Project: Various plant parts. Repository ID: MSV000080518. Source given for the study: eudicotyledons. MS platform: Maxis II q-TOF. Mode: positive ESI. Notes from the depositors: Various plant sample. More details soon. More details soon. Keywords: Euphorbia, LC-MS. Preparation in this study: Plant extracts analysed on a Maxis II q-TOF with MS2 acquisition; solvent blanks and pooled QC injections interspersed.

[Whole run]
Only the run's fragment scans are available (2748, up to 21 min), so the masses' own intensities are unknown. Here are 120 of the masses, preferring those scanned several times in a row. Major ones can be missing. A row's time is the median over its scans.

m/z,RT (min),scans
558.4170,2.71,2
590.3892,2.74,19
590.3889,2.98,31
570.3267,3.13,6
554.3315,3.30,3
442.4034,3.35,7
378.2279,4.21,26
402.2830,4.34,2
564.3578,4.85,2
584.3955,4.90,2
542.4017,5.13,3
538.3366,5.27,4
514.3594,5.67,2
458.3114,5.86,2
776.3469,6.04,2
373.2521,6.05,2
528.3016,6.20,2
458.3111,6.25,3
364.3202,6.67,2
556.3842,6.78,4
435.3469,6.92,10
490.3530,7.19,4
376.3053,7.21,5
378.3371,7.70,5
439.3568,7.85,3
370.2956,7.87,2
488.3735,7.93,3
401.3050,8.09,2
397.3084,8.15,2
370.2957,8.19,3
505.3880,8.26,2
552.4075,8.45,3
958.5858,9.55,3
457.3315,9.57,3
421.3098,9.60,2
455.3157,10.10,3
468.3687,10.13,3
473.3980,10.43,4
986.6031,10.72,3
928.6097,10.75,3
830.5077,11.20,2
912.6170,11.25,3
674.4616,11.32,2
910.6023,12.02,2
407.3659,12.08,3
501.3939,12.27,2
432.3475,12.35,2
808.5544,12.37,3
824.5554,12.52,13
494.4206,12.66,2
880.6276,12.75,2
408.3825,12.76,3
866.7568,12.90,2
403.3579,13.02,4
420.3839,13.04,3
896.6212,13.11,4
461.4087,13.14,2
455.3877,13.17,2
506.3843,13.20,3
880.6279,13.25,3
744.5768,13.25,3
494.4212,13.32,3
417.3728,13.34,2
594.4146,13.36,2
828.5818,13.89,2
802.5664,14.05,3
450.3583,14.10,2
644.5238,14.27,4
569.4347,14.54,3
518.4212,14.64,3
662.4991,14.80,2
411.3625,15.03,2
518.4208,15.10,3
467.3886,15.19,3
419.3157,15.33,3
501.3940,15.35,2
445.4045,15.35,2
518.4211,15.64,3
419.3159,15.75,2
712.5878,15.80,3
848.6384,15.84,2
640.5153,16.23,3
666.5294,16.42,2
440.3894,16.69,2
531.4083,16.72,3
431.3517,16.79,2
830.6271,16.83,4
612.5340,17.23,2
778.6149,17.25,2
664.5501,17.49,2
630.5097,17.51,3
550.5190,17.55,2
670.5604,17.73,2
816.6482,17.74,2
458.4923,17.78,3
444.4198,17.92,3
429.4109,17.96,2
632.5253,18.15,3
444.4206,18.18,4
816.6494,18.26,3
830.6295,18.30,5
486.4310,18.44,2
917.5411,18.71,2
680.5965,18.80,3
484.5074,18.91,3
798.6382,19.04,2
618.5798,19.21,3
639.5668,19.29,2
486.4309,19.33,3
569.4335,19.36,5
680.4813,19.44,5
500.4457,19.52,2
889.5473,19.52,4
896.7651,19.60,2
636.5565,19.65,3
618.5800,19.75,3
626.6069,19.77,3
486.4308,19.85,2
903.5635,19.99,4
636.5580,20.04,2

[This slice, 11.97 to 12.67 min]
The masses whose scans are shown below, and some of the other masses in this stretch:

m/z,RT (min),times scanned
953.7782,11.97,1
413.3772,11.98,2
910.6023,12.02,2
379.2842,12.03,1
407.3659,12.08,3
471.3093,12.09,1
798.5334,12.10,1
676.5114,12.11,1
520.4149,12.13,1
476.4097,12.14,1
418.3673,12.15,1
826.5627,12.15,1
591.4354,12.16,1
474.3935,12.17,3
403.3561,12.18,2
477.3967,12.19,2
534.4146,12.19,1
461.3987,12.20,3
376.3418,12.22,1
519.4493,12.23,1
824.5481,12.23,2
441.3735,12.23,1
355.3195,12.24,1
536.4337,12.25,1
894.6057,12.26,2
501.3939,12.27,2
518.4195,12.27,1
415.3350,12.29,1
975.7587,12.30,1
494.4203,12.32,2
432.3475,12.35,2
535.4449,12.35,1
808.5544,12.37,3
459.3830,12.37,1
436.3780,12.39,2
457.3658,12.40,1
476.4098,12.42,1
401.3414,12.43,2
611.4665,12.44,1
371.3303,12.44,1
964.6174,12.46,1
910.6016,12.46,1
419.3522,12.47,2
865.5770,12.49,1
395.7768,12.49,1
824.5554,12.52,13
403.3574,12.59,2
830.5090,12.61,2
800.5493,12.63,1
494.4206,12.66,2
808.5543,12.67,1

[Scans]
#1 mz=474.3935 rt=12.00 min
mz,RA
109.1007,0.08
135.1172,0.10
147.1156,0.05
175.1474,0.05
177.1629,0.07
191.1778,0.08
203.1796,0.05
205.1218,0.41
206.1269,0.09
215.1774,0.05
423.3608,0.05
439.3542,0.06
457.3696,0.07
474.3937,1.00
Ion formula C30H52NO3+; adduct and structure open. Class: Prenol lipids.
Chance of each structure for C30H48O3 [M+NH4]+:
- Betulinic Acid, C=C(C)C1CCC2(C(=O)O)CCC3(C)C(CCC4C5(C)CCC(O)C(C)(C)C5CCC43C)C12: 19%
- CC1C2C3CCC4C5(C)CCC(O)C(C)(C)C5CCC4(C)C3(C)CCC2(C)CC2OC21C=O: 5%
- none of these: 76%
Peak assignments:
- 474.3937 precursor
- 205.1218 C13H17O2+
- 177.1629 C13H21+
- 109.1007 C8H13+

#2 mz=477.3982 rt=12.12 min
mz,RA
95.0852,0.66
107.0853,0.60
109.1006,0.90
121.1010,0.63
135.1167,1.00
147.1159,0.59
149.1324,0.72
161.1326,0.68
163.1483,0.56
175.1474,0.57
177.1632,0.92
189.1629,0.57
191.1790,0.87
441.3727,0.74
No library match. No confident formula. Small ions: 109.1006 C8H13+, 107.0853 C8H11+, 95.0852 C7H11+.

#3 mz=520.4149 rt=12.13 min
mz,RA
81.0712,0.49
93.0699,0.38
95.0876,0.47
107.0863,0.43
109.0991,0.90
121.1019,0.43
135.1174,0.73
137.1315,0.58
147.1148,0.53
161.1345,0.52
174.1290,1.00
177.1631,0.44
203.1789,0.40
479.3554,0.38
Ion formula C35H54NO2+; adduct and structure open.

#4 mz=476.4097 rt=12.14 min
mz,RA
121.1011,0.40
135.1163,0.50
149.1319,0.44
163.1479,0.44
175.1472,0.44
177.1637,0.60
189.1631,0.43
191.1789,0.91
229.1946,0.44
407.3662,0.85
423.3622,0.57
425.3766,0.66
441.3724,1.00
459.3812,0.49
Ion formula C30H54NO3+; adduct and structure open.
Peak assignments:
- 459.3812 C30H51O3+ (NH3 lost)
- 441.3724 C30H49O2+ (H2O + NH3 lost)
- 423.3622 C30H47O+ (2 H2O + NH3 lost)
- 229.1946 C17H25+
- 191.1789 C14H23+
- 189.1631 C14H21+
- 177.1637 C13H21+

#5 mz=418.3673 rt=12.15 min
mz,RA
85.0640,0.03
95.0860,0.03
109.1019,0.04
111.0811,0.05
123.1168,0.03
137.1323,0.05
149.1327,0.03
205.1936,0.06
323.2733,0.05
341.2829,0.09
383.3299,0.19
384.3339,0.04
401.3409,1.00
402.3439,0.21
Ion formula C27H48NO2+; adduct and structure open.
Peak assignments:
- 401.3409 C27H45O2+ (NH3 lost)
- 383.3299 C27H43O+ (H2O + NH3 lost)
- 341.2829 C24H37O+
- 323.2733 C24H35+
- 137.1323 C10H17+
- 111.0811 C7H11O+

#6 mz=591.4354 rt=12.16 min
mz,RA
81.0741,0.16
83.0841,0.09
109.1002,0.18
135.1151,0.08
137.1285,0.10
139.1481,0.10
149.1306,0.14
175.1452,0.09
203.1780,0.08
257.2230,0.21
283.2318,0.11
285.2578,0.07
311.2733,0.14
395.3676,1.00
Ion formula C34H59N2O6+; adduct and structure open. Another ion of the same compound would help confirm this.
Peak assignments:
- 395.3676 C29H47+ (C5H12N2O6 lost)
- 311.2733 C23H35+
- 285.2578 C21H33+
- 257.2230 C14H29N2O2+
- 139.1481 C10H19+
- 109.1002 C8H13+

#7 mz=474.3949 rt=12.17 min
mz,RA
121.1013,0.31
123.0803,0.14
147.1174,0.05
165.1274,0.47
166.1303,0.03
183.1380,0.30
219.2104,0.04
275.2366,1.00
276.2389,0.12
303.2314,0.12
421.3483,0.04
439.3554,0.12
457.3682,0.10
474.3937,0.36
Ion C30H52NO3+, likely [M+NH4]+ of C30H48O3; structure open.
Peak assignments:
- 474.3937 precursor
- 457.3682 C30H49O3+ (NH3 lost)
- 439.3554 C30H47O2+ (H2O + NH3 lost)
- 303.2314 C20H31O2+ (C10H21NO lost)
- 275.2366 C19H31O+ (C11H21NO2 lost)
- 219.2104 C16H27+
- 183.1380 C11H19O2+
- 165.1274 C11H17O+
- 123.0803 C8H11O+

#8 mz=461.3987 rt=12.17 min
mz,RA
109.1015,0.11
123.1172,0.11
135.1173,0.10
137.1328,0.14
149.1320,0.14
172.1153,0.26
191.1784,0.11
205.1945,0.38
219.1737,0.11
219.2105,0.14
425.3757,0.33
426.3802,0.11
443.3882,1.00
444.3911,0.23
Ion formula C30H53O3+; adduct and structure open.
Peak assignments:
- 443.3882 C30H51O2+ (H2O lost)
- 425.3757 C30H49O+ (2 H2O lost)
- 219.2105 C16H27+
- 219.1737 C15H23O+
- 205.1945 C15H25+
- 191.1784 C14H23+
- 137.1328 C10H17+
- 109.1015 C8H13+

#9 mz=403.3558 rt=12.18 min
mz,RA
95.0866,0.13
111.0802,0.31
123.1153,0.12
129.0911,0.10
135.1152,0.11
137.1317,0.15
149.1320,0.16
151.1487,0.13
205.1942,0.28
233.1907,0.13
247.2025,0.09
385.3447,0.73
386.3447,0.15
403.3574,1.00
Ion formula C27H47O2+; adduct and structure open.
Peak assignments:
- 403.3574 precursor
- 385.3447 C27H45O+ (H2O lost)
- 233.1907 C16H25O+ (C11H22O lost)
- 205.1942 C15H25+ (C12H22O2 lost)
- 151.1487 C11H19+
- 137.1317 C10H17+
- 129.0911 C7H13O2+
- 111.0802 C7H11O+

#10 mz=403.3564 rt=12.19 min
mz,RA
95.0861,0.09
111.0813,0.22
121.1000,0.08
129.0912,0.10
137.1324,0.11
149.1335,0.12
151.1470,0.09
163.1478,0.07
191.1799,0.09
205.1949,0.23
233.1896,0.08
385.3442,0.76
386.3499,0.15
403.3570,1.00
Ion formula C27H47O2+; adduct and structure open. A better scan would help confirm this.

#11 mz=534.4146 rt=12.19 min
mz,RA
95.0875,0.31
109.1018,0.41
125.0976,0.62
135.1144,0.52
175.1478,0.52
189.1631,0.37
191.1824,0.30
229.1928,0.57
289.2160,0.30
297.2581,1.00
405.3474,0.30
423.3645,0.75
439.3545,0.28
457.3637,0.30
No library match. No confident formula. Small ions: 109.1018 C8H13+.

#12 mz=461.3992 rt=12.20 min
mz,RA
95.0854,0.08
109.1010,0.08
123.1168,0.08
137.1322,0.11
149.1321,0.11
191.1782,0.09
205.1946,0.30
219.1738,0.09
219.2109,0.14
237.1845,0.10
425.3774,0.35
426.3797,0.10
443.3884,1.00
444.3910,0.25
Ion C30H53O3+, likely [M+H]+ of C30H52O3; structure open.
Peak assignments:
- 443.3884 C30H51O2+ (H2O lost)
- 425.3774 C30H49O+ (2 H2O lost)
- 237.1845 C15H25O2+
- 219.2109 C16H27+
- 219.1738 C15H23O+
- 205.1946 C15H25+
- 137.1322 C10H17+
- 109.1010 C8H13+
- 95.0854 C7H11+

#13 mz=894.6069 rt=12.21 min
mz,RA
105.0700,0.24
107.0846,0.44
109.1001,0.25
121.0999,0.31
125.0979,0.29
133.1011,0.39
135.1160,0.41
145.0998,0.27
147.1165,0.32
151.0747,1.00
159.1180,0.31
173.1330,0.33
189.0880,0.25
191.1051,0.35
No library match. No confident formula. Small ions: 173.1330 C13H17+, 105.0700 C8H9+.

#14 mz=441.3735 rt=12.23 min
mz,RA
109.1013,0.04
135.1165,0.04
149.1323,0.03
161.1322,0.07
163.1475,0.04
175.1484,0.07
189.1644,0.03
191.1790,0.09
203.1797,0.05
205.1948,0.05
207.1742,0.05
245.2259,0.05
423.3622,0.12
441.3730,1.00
Ion formula C30H49O2+; adduct and structure open.
Peak assignments:
- 441.3730 precursor
- 423.3622 C30H47O+ (H2O lost)
- 245.2259 C18H29+ (C12H20O2 lost)
- 207.1742 C14H23O+
- 205.1948 C15H25+
- 191.1790 C14H23+
- 189.1644 C14H21+
- 109.1013 C8H13+

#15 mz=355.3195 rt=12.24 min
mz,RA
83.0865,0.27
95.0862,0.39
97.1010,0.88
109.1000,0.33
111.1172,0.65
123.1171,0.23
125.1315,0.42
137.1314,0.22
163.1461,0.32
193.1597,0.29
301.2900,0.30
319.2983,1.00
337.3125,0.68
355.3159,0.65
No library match. No confident formula. Losses from the precursor: 2 H2O to 319.2983. Small ions: 111.1172 C8H15+, 97.1010 C7H13+, 95.0862 C7H11+.

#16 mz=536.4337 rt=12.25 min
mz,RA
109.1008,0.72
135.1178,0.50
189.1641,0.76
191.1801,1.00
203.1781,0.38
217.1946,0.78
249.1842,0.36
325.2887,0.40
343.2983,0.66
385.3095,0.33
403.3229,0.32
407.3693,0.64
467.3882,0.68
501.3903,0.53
Ion formula C32H58NO5+; adduct and structure open. Class: Prenol lipids.
Peak assignments:
- 403.3229 C29H41N+•
- 343.2983 C24H39O+ (C8H19NO4 lost)
- 249.1842 C16H25O2+
- 217.1946 C16H25+
- 191.1801 C14H23+
- 189.1641 C14H21+
- 109.1008 C8H13+

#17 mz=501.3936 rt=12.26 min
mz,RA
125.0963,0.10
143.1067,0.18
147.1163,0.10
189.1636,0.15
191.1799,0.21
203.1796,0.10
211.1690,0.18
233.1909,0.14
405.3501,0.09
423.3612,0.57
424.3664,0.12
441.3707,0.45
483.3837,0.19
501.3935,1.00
Ion formula C32H53O4+; adduct and structure open.
Peak assignments:
- 501.3935 precursor
- 483.3837 C32H51O3+ (H2O lost)
- 441.3707 C30H49O2+ (C2H4O2 lost)
- 423.3612 C30H47O+ (C2H6O3 lost)
- 405.3501 C30H45+
- 233.1909 C16H25O+
- 211.1690 C13H23O2+
- 191.1799 C14H23+
- 189.1636 C14H21+
- 143.1067 C8H15O2+
- 125.0963 C8H13O+

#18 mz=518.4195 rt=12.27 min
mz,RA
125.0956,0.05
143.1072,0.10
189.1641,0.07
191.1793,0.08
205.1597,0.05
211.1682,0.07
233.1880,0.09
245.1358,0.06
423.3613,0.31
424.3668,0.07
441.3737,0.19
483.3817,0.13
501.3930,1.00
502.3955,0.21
Ion formula C32H56NO4+; adduct and structure open. Another ion of the same compound would help confirm this.
Peak assignments:
- 501.3930 C32H53O4+ (NH3 lost)
- 483.3817 C32H51O3+ (H2O + NH3 lost)
- 441.3737 C30H49O2+ (C2H7NO2 lost)
- 423.3613 C30H47O+
- 191.1793 C14H23+
- 189.1641 C14H21+
- 143.1072 C8H15O2+
- 125.0956 C8H13O+

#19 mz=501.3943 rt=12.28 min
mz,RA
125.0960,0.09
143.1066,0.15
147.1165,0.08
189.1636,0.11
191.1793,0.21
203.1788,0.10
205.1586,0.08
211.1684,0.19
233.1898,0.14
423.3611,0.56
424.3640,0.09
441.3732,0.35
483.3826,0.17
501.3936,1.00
Ion formula C32H53O4+; adduct and structure open.
Peak assignments:
- 501.3936 precursor
- 483.3826 C32H51O3+ (H2O lost)
- 441.3732 C30H49O2+ (C2H4O2 lost)
- 423.3611 C30H47O+ (C2H6O3 lost)
- 233.1898 C16H25O+
- 211.1684 C13H23O2+
- 205.1586 C14H21O+
- 191.1793 C14H23+
- 189.1636 C14H21+
- 143.1066 C8H15O2+
- 125.0960 C8H13O+

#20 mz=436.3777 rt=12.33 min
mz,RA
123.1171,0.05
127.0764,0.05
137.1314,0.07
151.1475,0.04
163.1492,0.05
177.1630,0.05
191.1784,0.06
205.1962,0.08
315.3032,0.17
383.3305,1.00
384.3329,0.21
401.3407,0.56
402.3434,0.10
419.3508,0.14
Ion C27H50NO3+, likely [M+NH4]+ of C27H46O3; structure open.
Peak assignments:
- 419.3508 C27H47O3+ (NH3 lost)
- 401.3407 C27H45O2+ (H2O + NH3 lost)
- 383.3305 C27H43O+ (2 H2O + NH3 lost)
- 315.3032 C23H39+ (C4H11NO3 lost)
- 191.1784 C14H23+
- 177.1630 C13H21+
- 151.1475 C11H19+

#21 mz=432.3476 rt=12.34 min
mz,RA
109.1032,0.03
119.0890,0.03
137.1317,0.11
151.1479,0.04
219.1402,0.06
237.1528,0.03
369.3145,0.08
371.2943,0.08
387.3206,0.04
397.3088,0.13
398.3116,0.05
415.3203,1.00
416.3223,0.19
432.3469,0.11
Ion C27H46NO3+, likely [M+NH4]+ of C27H42O3; structure open.
Peak assignments:
- 432.3469 precursor
- 415.3203 C27H43O3+ (NH3 lost)
- 397.3088 C27H41O2+ (H2O + NH3 lost)
- 371.2943 C25H39O2+ (C2H7NO lost)
- 369.3145 C26H41O+ (CH5NO2 lost)
- 151.1479 C11H19+
- 137.1317 C10H17+

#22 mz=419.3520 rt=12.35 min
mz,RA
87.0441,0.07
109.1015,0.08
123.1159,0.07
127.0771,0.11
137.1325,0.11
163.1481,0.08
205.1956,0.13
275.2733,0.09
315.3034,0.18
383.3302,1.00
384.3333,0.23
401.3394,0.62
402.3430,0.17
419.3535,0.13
Ion C27H47O3+, likely [M+H]+ of C27H46O3; structure open.
Peak assignments:
- 419.3535 precursor
- 401.3394 C27H45O2+ (H2O lost)
- 383.3302 C27H43O+ (2 H2O lost)
- 315.3034 C23H39+ (C4H8O3 lost)
- 275.2733 C20H35+ (C7H12O3 lost)
- 205.1956 C15H25+
- 137.1325 C10H17+
- 109.1015 C8H13+
- 87.0441 C4H7O2+

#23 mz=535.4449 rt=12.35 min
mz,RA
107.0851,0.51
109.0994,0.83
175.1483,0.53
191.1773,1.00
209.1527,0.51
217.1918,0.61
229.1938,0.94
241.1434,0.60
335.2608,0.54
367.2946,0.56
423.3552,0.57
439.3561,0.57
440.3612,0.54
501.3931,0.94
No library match. No confident formula. Small ions: 107.0851 C8H11+.

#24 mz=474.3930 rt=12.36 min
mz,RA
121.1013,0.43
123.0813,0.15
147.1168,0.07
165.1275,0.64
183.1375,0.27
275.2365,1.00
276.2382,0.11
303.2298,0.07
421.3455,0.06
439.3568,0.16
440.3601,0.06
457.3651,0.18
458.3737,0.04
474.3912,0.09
Ion formula C30H52NO3+; adduct and structure open.
Peak assignments:
- 474.3912 precursor
- 439.3568 C30H47O2+ (H2O + NH3 lost)
- 421.3455 C30H45O+ (2 H2O + NH3 lost)
- 275.2365 C19H31O+ (C11H21NO2 lost)
- 183.1375 C11H19O2+
- 165.1275 C11H17O+
- 123.0813 C8H11O+

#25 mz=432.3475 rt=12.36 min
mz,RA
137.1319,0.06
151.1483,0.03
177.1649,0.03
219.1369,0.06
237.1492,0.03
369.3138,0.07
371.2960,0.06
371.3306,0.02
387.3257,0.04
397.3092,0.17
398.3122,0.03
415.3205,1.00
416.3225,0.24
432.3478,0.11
Ion formula C27H46NO3+; adduct and structure open.
Peak assignments:
- 432.3478 precursor
- 415.3205 C27H43O3+ (NH3 lost)
- 397.3092 C27H41O2+ (H2O + NH3 lost)
- 371.2960 C25H39O2+ (C2H7NO lost)
- 369.3138 C26H41O+ (CH5NO2 lost)
- 137.1319 C10H17+

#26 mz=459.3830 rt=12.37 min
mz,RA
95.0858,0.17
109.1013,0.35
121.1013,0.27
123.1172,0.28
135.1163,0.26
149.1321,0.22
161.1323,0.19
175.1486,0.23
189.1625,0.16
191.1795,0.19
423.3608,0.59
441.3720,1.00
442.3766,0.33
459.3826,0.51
Ion C30H51O3+, likely [M+H]+ of C30H50O3; structure open.
Peak assignments:
- 459.3826 precursor
- 441.3720 C30H49O2+ (H2O lost)
- 423.3608 C30H47O+ (2 H2O lost)
- 191.1795 C14H23+
- 109.1013 C8H13+
- 95.0858 C7H11+

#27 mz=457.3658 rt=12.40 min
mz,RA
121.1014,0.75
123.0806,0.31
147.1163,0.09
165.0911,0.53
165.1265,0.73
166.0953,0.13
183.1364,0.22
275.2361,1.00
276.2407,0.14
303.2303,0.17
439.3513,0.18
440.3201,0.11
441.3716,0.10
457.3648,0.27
Ion formula C30H49O3+; adduct and structure open.
Chance of each structure for C30H48O3 [M+H]+:
- Betulinic Acid, C=C(C)C1CCC2(C(=O)O)CCC3(C)C(CCC4C5(C)CCC(O)C(C)(C)C5CCC43C)C12: 7%
- Katonic acid, CC1(C(=O)O)CCC2(C)CCC3(C)C(=CCC4C5(C)CCC(O)C(C)(C)C5CCC43C)C2C1: 5%
- 28-oxoallobetulin, CC1(C)CCC23CCC4(C)C(CCC5C6(C)CCC(O)C(C)(C)C6CCC54C)C2C1OC3=O: 3%
- none of these: 85%
Peak assignments:
- 457.3648 precursor
- 275.2361 C19H31O+ (C11H18O2 lost)
- 165.1265 C11H17O+
- 165.0911 C10H13O2+
- 123.0806 C8H11O+

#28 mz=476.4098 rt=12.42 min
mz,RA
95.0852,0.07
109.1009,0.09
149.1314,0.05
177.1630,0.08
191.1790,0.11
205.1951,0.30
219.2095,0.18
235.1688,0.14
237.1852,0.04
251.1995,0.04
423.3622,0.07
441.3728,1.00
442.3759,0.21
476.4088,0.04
Ion C30H54NO3+, likely [M+NH4]+ of C30H50O3; structure open.
Peak assignments:
- 476.4088 precursor
- 441.3728 C30H49O2+ (H2O + NH3 lost)
- 423.3622 C30H47O+ (2 H2O + NH3 lost)
- 251.1995 C16H27O2+
- 237.1852 C15H25O2+
- 235.1688 C15H23O2+
- 205.1951 C15H25+
- 191.1790 C14H23+
- 177.1630 C13H21+
- 109.1009 C8H13+
- 95.0852 C7H11+

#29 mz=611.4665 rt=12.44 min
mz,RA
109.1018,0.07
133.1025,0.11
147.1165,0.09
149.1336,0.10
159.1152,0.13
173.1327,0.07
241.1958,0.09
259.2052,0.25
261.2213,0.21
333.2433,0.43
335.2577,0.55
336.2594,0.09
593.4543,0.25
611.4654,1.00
Ion formula C39H63O5+; adduct and structure open.
Peak assignments:
- 611.4654 precursor
- 593.4543 C39H61O4+ (H2O lost)
- 335.2577 C21H35O3+
- 333.2433 C21H33O3+
- 261.2213 C18H29O+
- 259.2052 C18H27O+
- 241.1958 C18H25+
- 173.1327 C13H17+
- 109.1018 C8H13+

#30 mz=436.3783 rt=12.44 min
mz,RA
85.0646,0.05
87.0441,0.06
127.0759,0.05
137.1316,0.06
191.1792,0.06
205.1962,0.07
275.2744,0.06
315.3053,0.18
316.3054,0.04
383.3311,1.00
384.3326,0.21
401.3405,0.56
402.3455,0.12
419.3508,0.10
Ion C27H50NO3+, likely [M+NH4]+ of C27H46O3; structure open.
Peak assignments:
- 419.3508 C27H47O3+ (NH3 lost)
- 401.3405 C27H45O2+ (H2O + NH3 lost)
- 383.3311 C27H43O+ (2 H2O + NH3 lost)
- 315.3053 C23H39+ (C4H11NO3 lost)
- 275.2744 C20H35+ (C7H15NO3 lost)
- 191.1792 C14H23+
- 137.1316 C10H17+
- 127.0759 C7H11O2+
- 87.0441 C4H7O2+
- 85.0646 C5H9O+

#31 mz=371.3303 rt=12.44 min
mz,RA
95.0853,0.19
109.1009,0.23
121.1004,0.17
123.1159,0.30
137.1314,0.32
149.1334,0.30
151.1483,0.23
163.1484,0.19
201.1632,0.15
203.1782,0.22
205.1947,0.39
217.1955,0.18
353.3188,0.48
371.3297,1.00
Ion C26H43O+, likely [M+H]+ of C26H42O; structure open.
Peak assignments:
- 371.3297 precursor
- 353.3188 C26H41+ (H2O lost)
- 217.1955 C16H25+ (C10H18O lost)
- 205.1947 C15H25+ (C11H18O lost)
- 201.1632 C15H21+ (C11H22O lost)
- 151.1483 C11H19+
- 109.1009 C8H13+
- 95.0853 C7H11+

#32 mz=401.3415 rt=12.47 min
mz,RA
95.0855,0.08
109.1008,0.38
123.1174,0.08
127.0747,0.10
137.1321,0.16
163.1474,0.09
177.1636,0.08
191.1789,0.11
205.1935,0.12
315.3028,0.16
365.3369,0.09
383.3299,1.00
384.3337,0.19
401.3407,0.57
Ion formula C27H45O2+; adduct and structure open.
Peak assignments:
- 401.3407 precursor
- 383.3299 C27H43O+ (H2O lost)
- 191.1789 C14H23+
- 177.1636 C13H21+
- 137.1321 C10H17+
- 127.0747 C7H11O2+
- 109.1008 C8H13+
- 95.0855 C7H11+

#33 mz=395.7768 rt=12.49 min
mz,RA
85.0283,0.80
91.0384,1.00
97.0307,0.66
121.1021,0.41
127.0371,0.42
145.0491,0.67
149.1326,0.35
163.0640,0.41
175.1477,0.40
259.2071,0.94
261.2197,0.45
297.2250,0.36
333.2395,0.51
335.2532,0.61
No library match. No confident formula. Small ions: 91.0384 C3H7O3+, 85.0283 C4H5O2+.

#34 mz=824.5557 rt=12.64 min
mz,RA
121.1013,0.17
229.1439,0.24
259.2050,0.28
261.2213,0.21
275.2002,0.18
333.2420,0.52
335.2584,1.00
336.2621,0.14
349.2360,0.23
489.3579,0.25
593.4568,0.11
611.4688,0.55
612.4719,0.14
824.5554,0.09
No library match. No confident formula.

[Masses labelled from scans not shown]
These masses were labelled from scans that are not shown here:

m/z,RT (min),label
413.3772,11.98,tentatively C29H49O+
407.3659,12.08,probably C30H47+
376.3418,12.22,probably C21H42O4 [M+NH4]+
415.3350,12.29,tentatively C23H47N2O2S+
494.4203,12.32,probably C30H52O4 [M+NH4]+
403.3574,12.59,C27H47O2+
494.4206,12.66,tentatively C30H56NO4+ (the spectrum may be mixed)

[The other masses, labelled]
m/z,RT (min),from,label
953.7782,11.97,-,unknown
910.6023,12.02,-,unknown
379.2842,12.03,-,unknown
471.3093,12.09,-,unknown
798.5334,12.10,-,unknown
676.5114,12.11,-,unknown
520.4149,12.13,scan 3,probably C35H54NO2+
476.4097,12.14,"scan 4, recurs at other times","C30H54NO3+ (perhaps background, or a peak's tail)"
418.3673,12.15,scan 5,C27H48NO2+
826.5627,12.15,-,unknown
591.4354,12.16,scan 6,probably C34H59N2O6+
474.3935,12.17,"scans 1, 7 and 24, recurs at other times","probably C30H48O3 [M+NH4]+ (perhaps background, or a peak's tail)"
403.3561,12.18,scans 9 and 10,C27H47O2+
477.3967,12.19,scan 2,unknown
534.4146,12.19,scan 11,unknown
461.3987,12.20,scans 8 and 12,probably C30H52O3 [M+H]+
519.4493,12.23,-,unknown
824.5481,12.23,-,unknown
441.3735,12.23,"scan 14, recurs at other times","C30H49O2+ (perhaps background, or a peak's tail)"
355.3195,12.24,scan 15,unknown
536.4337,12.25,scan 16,C32H58NO5+
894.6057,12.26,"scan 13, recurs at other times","unknown (perhaps background, or a peak's tail)"
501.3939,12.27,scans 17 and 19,C32H53O4+
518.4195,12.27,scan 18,probably C32H56NO4+
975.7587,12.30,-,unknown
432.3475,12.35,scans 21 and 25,probably C27H42O3 [M+NH4]+
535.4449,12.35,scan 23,unknown
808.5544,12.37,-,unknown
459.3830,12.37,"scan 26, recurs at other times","probably C30H50O3 [M+H]+ (perhaps background, or a peak's tail)"
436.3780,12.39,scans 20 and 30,probably C27H46O3 [M+NH4]+
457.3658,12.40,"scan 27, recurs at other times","C30H49O3+ (perhaps background, or a peak's tail)"
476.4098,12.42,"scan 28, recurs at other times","probably C30H50O3 [M+NH4]+ (perhaps background, or a peak's tail)"
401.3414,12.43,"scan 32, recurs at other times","C27H45O2+ (perhaps background, or a peak's tail)"
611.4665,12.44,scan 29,C39H63O5+
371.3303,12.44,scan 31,probably C26H42O [M+H]+
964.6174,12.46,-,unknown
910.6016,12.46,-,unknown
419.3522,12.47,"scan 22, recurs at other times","probably C27H46O3 [M+H]+ (perhaps background, or a peak's tail)"
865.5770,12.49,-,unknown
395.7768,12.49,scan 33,unknown
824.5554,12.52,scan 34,unknown
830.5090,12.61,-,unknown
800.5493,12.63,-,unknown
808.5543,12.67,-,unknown